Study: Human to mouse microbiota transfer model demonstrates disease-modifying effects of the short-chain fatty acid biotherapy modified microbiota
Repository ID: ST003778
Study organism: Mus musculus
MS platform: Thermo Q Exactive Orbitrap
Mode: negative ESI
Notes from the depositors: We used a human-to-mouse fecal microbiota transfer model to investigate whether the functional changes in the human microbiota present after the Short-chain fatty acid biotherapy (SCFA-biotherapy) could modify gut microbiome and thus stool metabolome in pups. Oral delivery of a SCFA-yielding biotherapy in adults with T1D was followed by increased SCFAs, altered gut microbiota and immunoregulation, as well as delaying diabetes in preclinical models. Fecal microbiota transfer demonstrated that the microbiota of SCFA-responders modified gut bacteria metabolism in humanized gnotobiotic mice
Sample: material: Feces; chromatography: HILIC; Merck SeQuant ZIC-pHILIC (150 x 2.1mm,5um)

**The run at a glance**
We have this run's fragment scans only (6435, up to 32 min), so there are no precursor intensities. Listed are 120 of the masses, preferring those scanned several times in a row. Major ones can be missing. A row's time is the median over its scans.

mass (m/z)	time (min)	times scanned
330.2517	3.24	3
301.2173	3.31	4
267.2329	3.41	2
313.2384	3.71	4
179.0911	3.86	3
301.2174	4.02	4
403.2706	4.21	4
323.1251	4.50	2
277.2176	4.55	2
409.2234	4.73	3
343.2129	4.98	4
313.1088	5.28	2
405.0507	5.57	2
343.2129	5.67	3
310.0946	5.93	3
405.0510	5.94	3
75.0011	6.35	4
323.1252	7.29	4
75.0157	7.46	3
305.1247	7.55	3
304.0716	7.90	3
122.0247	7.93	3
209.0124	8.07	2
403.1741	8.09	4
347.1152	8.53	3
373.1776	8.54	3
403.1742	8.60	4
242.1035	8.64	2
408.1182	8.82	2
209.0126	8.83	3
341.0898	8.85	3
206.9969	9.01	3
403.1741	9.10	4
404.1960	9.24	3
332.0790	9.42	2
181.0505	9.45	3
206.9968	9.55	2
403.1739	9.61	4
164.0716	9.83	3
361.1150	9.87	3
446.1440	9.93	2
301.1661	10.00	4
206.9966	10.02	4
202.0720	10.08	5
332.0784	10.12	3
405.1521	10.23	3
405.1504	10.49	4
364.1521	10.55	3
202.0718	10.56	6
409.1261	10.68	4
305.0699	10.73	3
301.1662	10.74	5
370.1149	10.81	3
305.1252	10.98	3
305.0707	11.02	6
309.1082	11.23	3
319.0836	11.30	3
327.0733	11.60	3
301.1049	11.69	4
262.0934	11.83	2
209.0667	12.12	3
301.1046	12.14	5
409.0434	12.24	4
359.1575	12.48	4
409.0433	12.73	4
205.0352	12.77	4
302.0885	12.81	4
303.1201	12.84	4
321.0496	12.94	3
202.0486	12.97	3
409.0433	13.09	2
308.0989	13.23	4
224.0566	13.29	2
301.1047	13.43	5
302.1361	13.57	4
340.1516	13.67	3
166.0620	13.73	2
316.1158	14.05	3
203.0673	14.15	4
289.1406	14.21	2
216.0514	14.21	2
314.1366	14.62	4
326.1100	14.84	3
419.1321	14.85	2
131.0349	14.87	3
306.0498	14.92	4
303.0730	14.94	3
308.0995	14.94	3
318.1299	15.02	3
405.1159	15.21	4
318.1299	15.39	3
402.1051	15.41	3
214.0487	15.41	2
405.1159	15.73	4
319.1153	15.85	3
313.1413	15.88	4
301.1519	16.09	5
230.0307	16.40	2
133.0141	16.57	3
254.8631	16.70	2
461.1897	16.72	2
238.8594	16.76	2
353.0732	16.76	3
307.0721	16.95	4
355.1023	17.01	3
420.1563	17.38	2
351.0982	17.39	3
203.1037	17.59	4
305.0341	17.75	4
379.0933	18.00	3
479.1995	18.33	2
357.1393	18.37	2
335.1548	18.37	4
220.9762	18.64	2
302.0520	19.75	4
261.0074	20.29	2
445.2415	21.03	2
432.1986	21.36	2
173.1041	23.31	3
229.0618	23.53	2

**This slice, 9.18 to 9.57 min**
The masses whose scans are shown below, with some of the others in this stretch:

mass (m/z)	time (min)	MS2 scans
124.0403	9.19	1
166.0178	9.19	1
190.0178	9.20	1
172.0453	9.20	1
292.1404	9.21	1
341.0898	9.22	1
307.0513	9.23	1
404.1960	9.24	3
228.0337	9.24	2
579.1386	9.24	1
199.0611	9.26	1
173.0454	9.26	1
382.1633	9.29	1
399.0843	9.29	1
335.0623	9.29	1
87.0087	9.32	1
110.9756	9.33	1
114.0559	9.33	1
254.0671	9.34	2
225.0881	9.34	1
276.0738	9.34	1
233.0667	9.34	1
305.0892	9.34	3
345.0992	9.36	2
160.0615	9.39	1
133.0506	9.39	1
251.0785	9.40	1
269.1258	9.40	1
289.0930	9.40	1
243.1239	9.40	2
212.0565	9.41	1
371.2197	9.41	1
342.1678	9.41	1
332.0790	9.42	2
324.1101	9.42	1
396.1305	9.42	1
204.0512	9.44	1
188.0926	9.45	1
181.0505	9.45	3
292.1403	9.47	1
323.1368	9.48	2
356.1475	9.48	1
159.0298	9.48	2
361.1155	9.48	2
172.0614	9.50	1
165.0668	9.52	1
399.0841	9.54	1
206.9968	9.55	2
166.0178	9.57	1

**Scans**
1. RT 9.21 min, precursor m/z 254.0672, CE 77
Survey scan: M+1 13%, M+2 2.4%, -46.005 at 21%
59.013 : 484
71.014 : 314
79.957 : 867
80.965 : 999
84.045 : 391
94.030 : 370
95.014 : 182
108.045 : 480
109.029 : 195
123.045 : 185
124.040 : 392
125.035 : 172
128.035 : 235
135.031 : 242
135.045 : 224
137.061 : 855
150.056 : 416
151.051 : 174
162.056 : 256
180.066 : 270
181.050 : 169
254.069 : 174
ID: Tentative composition C11H12NO6-. (p = 0.77).
Peaks: m/z 254.069 C11H12NO6- (precursor); m/z 181.050 C9H9O4-; m/z 180.066 C9H10NO3-; m/z 162.056 C9H8NO2-; m/z 150.056 C8H8NO2-; m/z 137.061 C8H9O2-; m/z 135.045 C8H7O2-; m/z 128.035 C5H6NO3-; m/z 124.040 C6H6NO2-; m/z 123.045 C7H7O2-; m/z 109.029 C6H5O2-; m/z 108.045 C6H6NO-; m/z 95.014 C5H3O2-; m/z 94.030 C5H4NO-; m/z 84.045 C4H6NO-; m/z 71.014 C3H3O2-; m/z 59.013 C2H3O2-

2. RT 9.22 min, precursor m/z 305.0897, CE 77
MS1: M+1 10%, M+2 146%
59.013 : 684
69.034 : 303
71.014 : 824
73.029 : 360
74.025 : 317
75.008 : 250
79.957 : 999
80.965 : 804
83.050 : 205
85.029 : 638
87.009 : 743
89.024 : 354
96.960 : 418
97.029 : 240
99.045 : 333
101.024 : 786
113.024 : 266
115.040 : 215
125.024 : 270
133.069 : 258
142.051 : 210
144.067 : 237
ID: By mass alone: 144.067 C6H10NO3-, 142.051 C6H8NO3-, 125.024 C6H5O3-, 115.040 C5H7O3-, 113.024 C5H5O3-, 101.024 C4H5O3-, 99.045 C5H7O2-, 97.029 C5H5O2-, 89.024 C3H5O3-, 87.009 C3H3O3-, 85.029 C4H5O2-, 83.050 C5H7O-, 75.008 C2H3O3-, 74.025 C2H4NO2-, 73.029 C3H5O2-, 71.014 C3H3O2-, 69.034 C4H5O-, 59.013 C2H3O2-. Often a marker: 113.024 (hexuronic acid or hexose fragment), 89.024 (lactate), 74.025 (glycinate); isomers are possible.

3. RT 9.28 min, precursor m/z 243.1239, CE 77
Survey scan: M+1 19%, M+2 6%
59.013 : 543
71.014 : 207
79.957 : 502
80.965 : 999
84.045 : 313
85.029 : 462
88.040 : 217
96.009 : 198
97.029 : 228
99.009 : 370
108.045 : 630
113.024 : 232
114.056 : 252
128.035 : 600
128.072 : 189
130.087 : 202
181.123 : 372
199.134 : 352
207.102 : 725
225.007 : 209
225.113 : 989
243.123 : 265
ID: Tentative composition C12H19O5-.

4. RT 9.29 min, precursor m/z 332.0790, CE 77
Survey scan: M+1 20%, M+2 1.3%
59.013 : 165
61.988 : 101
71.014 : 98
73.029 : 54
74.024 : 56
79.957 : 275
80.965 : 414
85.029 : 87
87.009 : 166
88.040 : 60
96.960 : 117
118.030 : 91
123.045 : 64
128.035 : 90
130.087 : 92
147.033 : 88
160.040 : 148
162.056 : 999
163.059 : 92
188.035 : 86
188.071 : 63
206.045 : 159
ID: By mass alone: 130.087 C6H12NO2-, 128.035 C5H6NO3-, 123.045 C7H7O2-, 88.040 C3H6NO2-, 87.009 C3H3O3-, 85.029 C4H5O2-, 74.024 C2H4NO2-, 73.029 C3H5O2-, 71.014 C3H3O2-, 59.013 C2H3O2-.

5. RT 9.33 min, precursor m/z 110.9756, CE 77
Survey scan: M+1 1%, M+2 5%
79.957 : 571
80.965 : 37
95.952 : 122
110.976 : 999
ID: [M-H]- of CH4O4S, probably Methyl bisulfate, COS(=O)(=O)O. (p = 0.81). Class: Organic sulfuric acids and derivatives.
Ranked candidates for CH4O4S [M-H]-: Methyl bisulfate, COS(=O)(=O)O, p=81%; something else, p=19%
Peaks: m/z 110.976 CH3O4S- (precursor); m/z 80.965 HO3S-

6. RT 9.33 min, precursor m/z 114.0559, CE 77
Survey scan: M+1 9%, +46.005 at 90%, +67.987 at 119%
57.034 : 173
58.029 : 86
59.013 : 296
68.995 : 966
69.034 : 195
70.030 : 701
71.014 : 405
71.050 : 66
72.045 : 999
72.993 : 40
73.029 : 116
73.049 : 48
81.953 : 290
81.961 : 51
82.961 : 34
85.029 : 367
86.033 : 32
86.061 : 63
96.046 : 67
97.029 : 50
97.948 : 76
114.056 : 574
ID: Likely formula C5H9NO2 ([M-H]-, ion C5H8NO2-). (p = 0.80).
Peaks: m/z 114.056 C5H8NO2- (precursor); m/z 97.029 C5H5O2-; m/z 96.046 C5H6NO-; m/z 86.061 C4H8NO-; m/z 85.029 C4H5O2-; m/z 73.029 C3H5O2-; m/z 72.045 C3H6NO-; m/z 71.050 C4H7O-; m/z 71.014 C3H3O2-; m/z 70.030 C3H4NO-; m/z 69.034 C4H5O-; m/z 59.013 C2H3O2-; m/z 58.029 C2H4NO-; m/z 57.034 C3H5O-

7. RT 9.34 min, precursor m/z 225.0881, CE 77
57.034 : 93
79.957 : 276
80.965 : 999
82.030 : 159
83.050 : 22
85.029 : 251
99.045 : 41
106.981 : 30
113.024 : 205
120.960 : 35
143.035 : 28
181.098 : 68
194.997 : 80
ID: Tentative composition C10H13N2O4-. Some main peaks are unassigned, so the spectrum may be mixed. The spectrum may be mixed.

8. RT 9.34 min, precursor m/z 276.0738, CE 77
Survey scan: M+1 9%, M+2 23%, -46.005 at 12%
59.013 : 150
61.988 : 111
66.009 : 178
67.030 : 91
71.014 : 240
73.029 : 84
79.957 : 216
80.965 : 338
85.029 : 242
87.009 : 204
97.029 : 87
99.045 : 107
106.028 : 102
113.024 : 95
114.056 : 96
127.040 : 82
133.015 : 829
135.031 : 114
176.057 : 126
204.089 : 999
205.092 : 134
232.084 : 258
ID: Candidate ion formulas, none certain: C11H18NO3S2-, score 0.12. Losses from the precursor: CO2 to 232.084. By mass alone: 135.031 C5H3N4O-, 127.040 C6H7O3-, 114.056 C5H8NO2-, 113.024 C5H5O3-, 99.045 C5H7O2-, 97.029 C5H5O2-, 87.009 C3H3O3-, 85.029 C4H5O2-, 73.029 C3H5O2-, 71.014 C3H3O2-, 67.030 C3H3N2-, 59.013 C2H3O2-.

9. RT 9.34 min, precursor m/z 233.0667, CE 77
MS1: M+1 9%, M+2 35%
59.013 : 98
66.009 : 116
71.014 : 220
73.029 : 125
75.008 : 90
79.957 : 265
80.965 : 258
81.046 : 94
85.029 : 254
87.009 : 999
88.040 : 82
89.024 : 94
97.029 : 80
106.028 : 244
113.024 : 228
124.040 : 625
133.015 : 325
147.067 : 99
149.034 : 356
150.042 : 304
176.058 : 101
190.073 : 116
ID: Tentative composition C10H9N4O3-. May be an in-source fragment. (p = 0.73).
Peaks: m/z 147.067 C7H7N4-; m/z 124.040 C6H6NO2-; m/z 113.024 C5H5O3-; m/z 106.028 C4H2N4-•; m/z 97.029 C5H5O2-; m/z 89.024 C3H5O3-; m/z 87.009 C3H3O3-; m/z 85.029 C4H5O2-; m/z 81.046 C4H5N2-; m/z 75.008 C2H3O3-; m/z 73.029 C3H5O2-; m/z 71.014 C3H3O2-; m/z 59.013 C2H3O2-

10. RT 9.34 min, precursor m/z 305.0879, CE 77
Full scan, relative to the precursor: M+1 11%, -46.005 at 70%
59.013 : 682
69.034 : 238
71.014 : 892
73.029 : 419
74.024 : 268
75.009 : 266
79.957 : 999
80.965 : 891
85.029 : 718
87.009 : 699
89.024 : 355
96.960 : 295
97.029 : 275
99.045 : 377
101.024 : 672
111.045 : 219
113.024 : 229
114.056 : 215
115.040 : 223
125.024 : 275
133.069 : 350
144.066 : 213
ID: Ion formula C12H17O9-; adduct and structure open. Another ion of the same compound would help confirm this. (p = 0.92).
Peaks: m/z 125.024 C6H5O3-; m/z 115.040 C5H7O3-; m/z 113.024 C5H5O3-; m/z 111.045 C6H7O2-; m/z 101.024 C4H5O3-; m/z 99.045 C5H7O2-; m/z 97.029 C5H5O2-; m/z 89.024 C3H5O3-; m/z 87.009 C3H3O3-; m/z 85.029 C4H5O2-; m/z 75.009 C2H3O3-; m/z 73.029 C3H5O2-; m/z 71.014 C3H3O2-; m/z 69.034 C4H5O-; m/z 59.013 C2H3O2-

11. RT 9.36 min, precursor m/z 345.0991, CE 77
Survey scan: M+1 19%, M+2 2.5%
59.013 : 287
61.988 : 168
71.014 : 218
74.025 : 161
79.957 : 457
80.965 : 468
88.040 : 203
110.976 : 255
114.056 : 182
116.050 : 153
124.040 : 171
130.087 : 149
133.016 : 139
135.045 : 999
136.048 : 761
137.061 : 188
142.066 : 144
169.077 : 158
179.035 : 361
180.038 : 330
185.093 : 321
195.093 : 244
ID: By mass alone: 142.066 C10H8N-, 130.087 C6H12NO2-, 124.040 C6H6NO2-, 116.050 C8H6N-, 114.056 C5H8NO2-, 88.040 C3H6NO2-, 74.025 C2H4NO2-, 71.014 C3H3O2-, 59.013 C2H3O2-. Often a marker: 74.025 (glycinate); isomers are possible.

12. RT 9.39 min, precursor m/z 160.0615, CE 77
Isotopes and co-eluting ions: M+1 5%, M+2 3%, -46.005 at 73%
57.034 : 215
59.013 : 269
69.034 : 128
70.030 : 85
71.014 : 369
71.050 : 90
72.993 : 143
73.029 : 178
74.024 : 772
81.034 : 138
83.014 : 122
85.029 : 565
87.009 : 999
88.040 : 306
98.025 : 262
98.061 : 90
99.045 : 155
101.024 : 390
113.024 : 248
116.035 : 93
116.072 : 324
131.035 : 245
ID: Elutes with scan 6, and together they fit one molecule, C5H9NO2, as [M-H]- there and [M+HCOO]- here. So this ion is probably C6H10NO4-.
Peaks: m/z 131.035 C5H7O4-; m/z 116.072 C5H10NO2-; m/z 116.035 C4H6NO3-; m/z 113.024 C5H5O3-; m/z 101.024 C4H5O3-; m/z 99.045 C5H7O2-; m/z 98.061 C5H8NO-; m/z 98.025 C4H4NO2-; m/z 88.040 C3H6NO2-; m/z 87.009 C3H3O3-; m/z 85.029 C4H5O2-; m/z 83.014 C4H3O2-; m/z 81.034 C5H5O-; m/z 74.024 C2H4NO2-; m/z 73.029 C3H5O2-; m/z 72.993 C2HO3-; m/z 71.050 C4H7O-; m/z 71.014 C3H3O2-; m/z 70.030 C3H4NO-; m/z 69.034 C4H5O-; m/z 59.013 C2H3O2-; m/z 57.034 C3H5O-

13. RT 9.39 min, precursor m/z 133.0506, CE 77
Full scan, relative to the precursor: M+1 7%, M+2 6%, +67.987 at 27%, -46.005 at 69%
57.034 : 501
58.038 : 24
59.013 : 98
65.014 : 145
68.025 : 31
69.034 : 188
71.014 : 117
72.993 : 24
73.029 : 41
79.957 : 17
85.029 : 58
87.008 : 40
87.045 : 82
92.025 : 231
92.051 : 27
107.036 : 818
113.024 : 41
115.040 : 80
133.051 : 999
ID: Ion formula C5H9O4-; adduct and structure open.

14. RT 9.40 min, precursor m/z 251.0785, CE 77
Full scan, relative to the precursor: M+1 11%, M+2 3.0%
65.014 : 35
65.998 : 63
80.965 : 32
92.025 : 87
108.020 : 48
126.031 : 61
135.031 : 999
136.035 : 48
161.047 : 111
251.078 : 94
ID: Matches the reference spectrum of Deoxyinosine. Formula C10H12N4O4, ion [M-H]-, structure OCC1OC(n2cnc3c(O)ncnc32)CC1O. Compound class: Nucleosides, nucleotides, and analogues / Purine nucleosides.
Peaks: m/z 251.078 C10H11N4O4- (precursor); m/z 161.047 C7H5N4O-; m/z 135.031 C5H3N4O- (*n1cnc2c(O)ncnc21); m/z 126.031 C4H4N3O2-; m/z 108.020 C4H2N3O-; m/z 92.025 C4H2N3-

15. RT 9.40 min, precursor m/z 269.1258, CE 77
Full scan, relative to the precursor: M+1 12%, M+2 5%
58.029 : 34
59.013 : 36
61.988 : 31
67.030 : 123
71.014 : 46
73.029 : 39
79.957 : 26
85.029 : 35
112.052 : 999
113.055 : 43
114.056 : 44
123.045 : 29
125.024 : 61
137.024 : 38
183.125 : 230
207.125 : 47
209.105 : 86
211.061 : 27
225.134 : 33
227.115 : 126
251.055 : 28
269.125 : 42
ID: Likely formula C11H18N4O4 ([M-H]-, ion C11H17N4O4-). (p = 0.76).
Ranked candidates for C11H18N4O4 [M-H]-: CC(=O)NC(CCCN=C1NC(=O)C(C)N1)C(=O)O (in silico), p=20%; something else, p=80%
Peaks: m/z 269.125 C11H17N4O4- (precursor); m/z 227.115 C9H15N4O3-; m/z 209.105 C9H13N4O2-; m/z 207.125 C10H15N4O-; m/z 183.125 C8H15N4O-; m/z 125.024 C6H5O3-; m/z 114.056 C5H8NO2-; m/z 112.052 C4H6N3O-; m/z 71.014 C3H3O2-; m/z 67.030 C3H3N2-

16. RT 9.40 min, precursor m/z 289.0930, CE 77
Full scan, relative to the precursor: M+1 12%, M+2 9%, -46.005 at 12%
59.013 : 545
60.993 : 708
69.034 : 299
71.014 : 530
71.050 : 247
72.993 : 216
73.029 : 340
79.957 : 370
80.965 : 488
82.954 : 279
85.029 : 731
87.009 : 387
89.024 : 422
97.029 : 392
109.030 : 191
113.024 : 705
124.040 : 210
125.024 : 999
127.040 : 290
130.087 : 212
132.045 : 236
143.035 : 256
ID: Tentative composition C12H17O8-. (p = 0.83).
Peaks: m/z 143.035 C6H7O4-; m/z 127.040 C6H7O3-; m/z 125.024 C6H5O3-; m/z 113.024 C5H5O3-; m/z 109.030 C6H5O2-; m/z 97.029 C5H5O2-; m/z 89.024 C3H5O3-; m/z 87.009 C3H3O3-; m/z 85.029 C4H5O2-; m/z 73.029 C3H5O2-; m/z 72.993 C2HO3-; m/z 71.050 C4H7O-; m/z 71.014 C3H3O2-; m/z 69.034 C4H5O-; m/z 60.993 CHO3-; m/z 59.013 C2H3O2-

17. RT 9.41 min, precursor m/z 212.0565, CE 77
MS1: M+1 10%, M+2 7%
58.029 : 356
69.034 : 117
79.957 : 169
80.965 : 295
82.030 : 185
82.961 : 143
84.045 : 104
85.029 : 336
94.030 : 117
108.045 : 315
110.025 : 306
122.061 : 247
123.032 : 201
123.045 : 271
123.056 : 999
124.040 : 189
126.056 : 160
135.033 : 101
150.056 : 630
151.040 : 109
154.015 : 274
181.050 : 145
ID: Likely formula C9H11NO5 ([M-H]-, ion C9H10NO5-). (p = 0.75).
Ranked candidates for C9H11NO5 [M-H]-: O=C(O)CC1C(=CCO)OC2CC(=O)N21, p=6%; CC1(C(=O)O)C(=CCO)OC2CC(=O)N21, p=5%; CC12CC(=O)N1C(C(=O)O)C(=CCO)O2, p=5%; cetoniacytone A, CC(=O)NC1=CC(=O)C2(CO)OC2C1O, p=4%; CC(CO)=C1OC2CC(=O)N2C1C(=O)O, p=4%; something else, p=76%
Peaks: m/z 154.015 C6H4NO4-; m/z 151.040 C8H7O3-; m/z 150.056 C8H8NO2-; m/z 135.033 C7H5NO2-•; m/z 126.056 C6H8NO2-; m/z 124.040 C6H6NO2-; m/z 123.045 C7H7O2-; m/z 123.032 C6H5NO2-•; m/z 122.061 C7H8NO-; m/z 110.025 C5H4NO2-; m/z 108.045 C6H6NO-; m/z 94.030 C5H4NO-; m/z 85.029 C4H5O2-; m/z 84.045 C4H6NO-; m/z 82.030 C4H4NO-; m/z 69.034 C4H5O-; m/z 58.029 C2H4NO-

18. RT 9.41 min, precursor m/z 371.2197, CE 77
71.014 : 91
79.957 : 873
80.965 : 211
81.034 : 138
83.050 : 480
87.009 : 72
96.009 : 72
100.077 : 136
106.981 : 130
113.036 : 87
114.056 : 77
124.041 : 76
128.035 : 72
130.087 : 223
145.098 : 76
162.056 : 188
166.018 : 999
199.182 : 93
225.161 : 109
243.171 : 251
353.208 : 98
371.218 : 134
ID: By mass alone: 145.098 C6H13N2O2-, 130.087 C6H12NO2-, 128.035 C5H6NO3-, 124.041 C6H6NO2-, 114.056 C5H8NO2-, 113.036 C4H5N2O2-, 100.077 C5H10NO-, 96.009 C4H2NO2-, 87.009 C3H3O3-, 83.050 C5H7O-, 81.034 C5H5O-, 71.014 C3H3O2-. The spectrum may be mixed.

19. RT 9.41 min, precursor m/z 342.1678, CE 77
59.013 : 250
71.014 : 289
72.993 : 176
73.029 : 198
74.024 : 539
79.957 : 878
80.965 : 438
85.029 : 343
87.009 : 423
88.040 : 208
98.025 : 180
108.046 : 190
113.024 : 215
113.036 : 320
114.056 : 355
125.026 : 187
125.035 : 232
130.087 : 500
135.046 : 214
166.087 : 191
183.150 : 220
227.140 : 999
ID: By mass alone: 130.087 C6H12NO2-, 125.035 C5H5N2O2-, 114.056 C5H8NO2-, 113.036 C4H5N2O2-, 113.024 C5H5O3-, 108.046 C6H6NO-, 98.025 C4H4NO2-, 88.040 C3H6NO2-, 87.009 C3H3O3-, 85.029 C4H5O2-, 74.024 C2H4NO2-, 73.029 C3H5O2-, 72.993 C2HO3-, 71.014 C3H3O2-, 59.013 C2H3O2-. Often a marker: 113.024 (hexuronic acid or hexose fragment), 74.024 (glycinate); isomers are possible. The spectrum may be mixed.

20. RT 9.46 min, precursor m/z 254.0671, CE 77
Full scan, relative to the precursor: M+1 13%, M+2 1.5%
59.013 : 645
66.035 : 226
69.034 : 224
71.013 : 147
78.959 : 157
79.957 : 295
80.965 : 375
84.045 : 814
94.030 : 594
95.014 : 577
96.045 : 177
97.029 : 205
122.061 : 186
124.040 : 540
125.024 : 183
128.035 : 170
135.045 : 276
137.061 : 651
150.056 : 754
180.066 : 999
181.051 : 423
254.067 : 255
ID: Tentative composition C11H12NO6-. (p = 0.77).
Peaks: m/z 254.067 C11H12NO6- (precursor); m/z 181.051 C9H9O4-; m/z 180.066 C9H10NO3-; m/z 150.056 C8H8NO2-; m/z 137.061 C8H9O2-; m/z 135.045 C8H7O2-; m/z 128.035 C5H6NO3-; m/z 125.024 C6H5O3-; m/z 124.040 C6H6NO2-; m/z 122.061 C7H8NO-; m/z 97.029 C5H5O2-; m/z 96.045 C5H6NO-; m/z 95.014 C5H3O2-; m/z 94.030 C5H4NO-; m/z 84.045 C4H6NO-; m/z 71.013 C3H3O2-; m/z 69.034 C4H5O-; m/z 66.035 C4H4N-; m/z 59.013 C2H3O2-

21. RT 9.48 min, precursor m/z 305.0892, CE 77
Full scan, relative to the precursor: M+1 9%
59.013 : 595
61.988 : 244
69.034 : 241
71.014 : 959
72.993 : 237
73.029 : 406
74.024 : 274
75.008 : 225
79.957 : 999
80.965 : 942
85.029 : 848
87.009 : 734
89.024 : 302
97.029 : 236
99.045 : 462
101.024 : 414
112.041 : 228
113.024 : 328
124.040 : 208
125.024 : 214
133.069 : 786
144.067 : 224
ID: Tentative composition C12H17O9-. Another ion of the same compound would help confirm this. (p = 0.64).
Peaks: m/z 125.024 C6H5O3-; m/z 113.024 C5H5O3-; m/z 101.024 C4H5O3-; m/z 99.045 C5H7O2-; m/z 97.029 C5H5O2-; m/z 89.024 C3H5O3-; m/z 87.009 C3H3O3-; m/z 85.029 C4H5O2-; m/z 75.008 C2H3O3-; m/z 73.029 C3H5O2-; m/z 72.993 C2HO3-; m/z 71.014 C3H3O2-; m/z 69.034 C4H5O-; m/z 59.013 C2H3O2-

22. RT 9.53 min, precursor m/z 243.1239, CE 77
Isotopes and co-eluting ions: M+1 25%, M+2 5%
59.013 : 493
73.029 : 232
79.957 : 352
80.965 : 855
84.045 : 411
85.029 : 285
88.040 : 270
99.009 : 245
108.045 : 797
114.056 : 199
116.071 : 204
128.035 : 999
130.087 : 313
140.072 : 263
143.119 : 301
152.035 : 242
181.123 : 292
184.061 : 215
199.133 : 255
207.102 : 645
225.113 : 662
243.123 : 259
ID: Tentative composition C12H19O5-. Some main peaks are unassigned, so the spectrum may be mixed.

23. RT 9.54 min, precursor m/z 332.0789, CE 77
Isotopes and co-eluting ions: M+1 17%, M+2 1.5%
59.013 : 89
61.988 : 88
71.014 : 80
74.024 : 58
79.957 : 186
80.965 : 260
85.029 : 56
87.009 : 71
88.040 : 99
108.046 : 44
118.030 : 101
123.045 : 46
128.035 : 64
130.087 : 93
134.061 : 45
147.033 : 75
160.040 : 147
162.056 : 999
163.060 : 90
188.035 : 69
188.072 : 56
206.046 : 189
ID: By mass alone: 130.087 C6H12NO2-, 128.035 C5H6NO3-, 88.040 C3H6NO2-, 87.009 C3H3O3-, 85.029 C4H5O2-, 74.024 C2H4NO2-, 71.014 C3H3O2-, 59.013 C2H3O2-.

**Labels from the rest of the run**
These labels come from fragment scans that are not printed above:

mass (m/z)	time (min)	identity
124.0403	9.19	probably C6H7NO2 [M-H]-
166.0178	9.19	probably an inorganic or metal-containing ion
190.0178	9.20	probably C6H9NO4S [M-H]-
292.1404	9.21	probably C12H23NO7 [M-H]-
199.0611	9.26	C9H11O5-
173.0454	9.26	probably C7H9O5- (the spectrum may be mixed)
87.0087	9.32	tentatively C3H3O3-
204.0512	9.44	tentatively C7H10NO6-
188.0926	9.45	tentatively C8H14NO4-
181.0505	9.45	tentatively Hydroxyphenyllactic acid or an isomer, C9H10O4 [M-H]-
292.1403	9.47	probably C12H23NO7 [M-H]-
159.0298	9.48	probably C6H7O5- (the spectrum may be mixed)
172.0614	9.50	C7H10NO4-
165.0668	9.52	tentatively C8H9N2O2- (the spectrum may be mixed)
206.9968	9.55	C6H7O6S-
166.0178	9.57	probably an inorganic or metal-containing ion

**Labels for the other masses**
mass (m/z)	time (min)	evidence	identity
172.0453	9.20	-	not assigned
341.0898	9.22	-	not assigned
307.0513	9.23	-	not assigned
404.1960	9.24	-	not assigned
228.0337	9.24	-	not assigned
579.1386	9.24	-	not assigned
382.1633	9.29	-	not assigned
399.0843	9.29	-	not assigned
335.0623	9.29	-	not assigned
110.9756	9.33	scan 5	likely Methyl bisulfate, CH4O4S [M-H]-
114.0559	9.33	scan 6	probably C5H9NO2 [M-H]-
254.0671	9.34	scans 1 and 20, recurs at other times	tentatively C11H12NO6- (perhaps background, or a peak's tail)
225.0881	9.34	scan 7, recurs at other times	tentatively C10H13N2O4- (the spectrum may be mixed) (perhaps background, or a peak's tail)
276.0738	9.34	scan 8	not assigned
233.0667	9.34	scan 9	tentatively C10H9N4O3-
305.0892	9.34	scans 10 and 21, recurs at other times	probably C12H17O9- (perhaps background, or a peak's tail)
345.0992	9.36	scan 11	not assigned
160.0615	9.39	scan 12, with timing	probably [M+HCOO]- of the molecule that gives 114.0559 (C5H9NO2)
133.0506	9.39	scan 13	probably C5H9O4-
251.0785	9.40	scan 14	putatively Deoxyinosine, C10H12N4O4 [M-H]-
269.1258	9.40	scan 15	probably C11H18N4O4 [M-H]-
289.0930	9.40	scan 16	tentatively C12H17O8-
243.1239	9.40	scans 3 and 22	tentatively C12H19O5-
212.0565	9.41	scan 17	probably C9H11NO5 [M-H]-
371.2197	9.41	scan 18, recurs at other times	not assigned (perhaps background, or a peak's tail)
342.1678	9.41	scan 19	not assigned
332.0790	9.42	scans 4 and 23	not assigned
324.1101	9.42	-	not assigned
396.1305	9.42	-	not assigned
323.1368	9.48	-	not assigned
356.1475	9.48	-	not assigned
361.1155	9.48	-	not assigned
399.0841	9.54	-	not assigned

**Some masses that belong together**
- At 9.33 min, 2 masses probably come from one molecule, C5H9NO2: 114.0559 [M-H]- and 160.0615 [M+HCOO]-.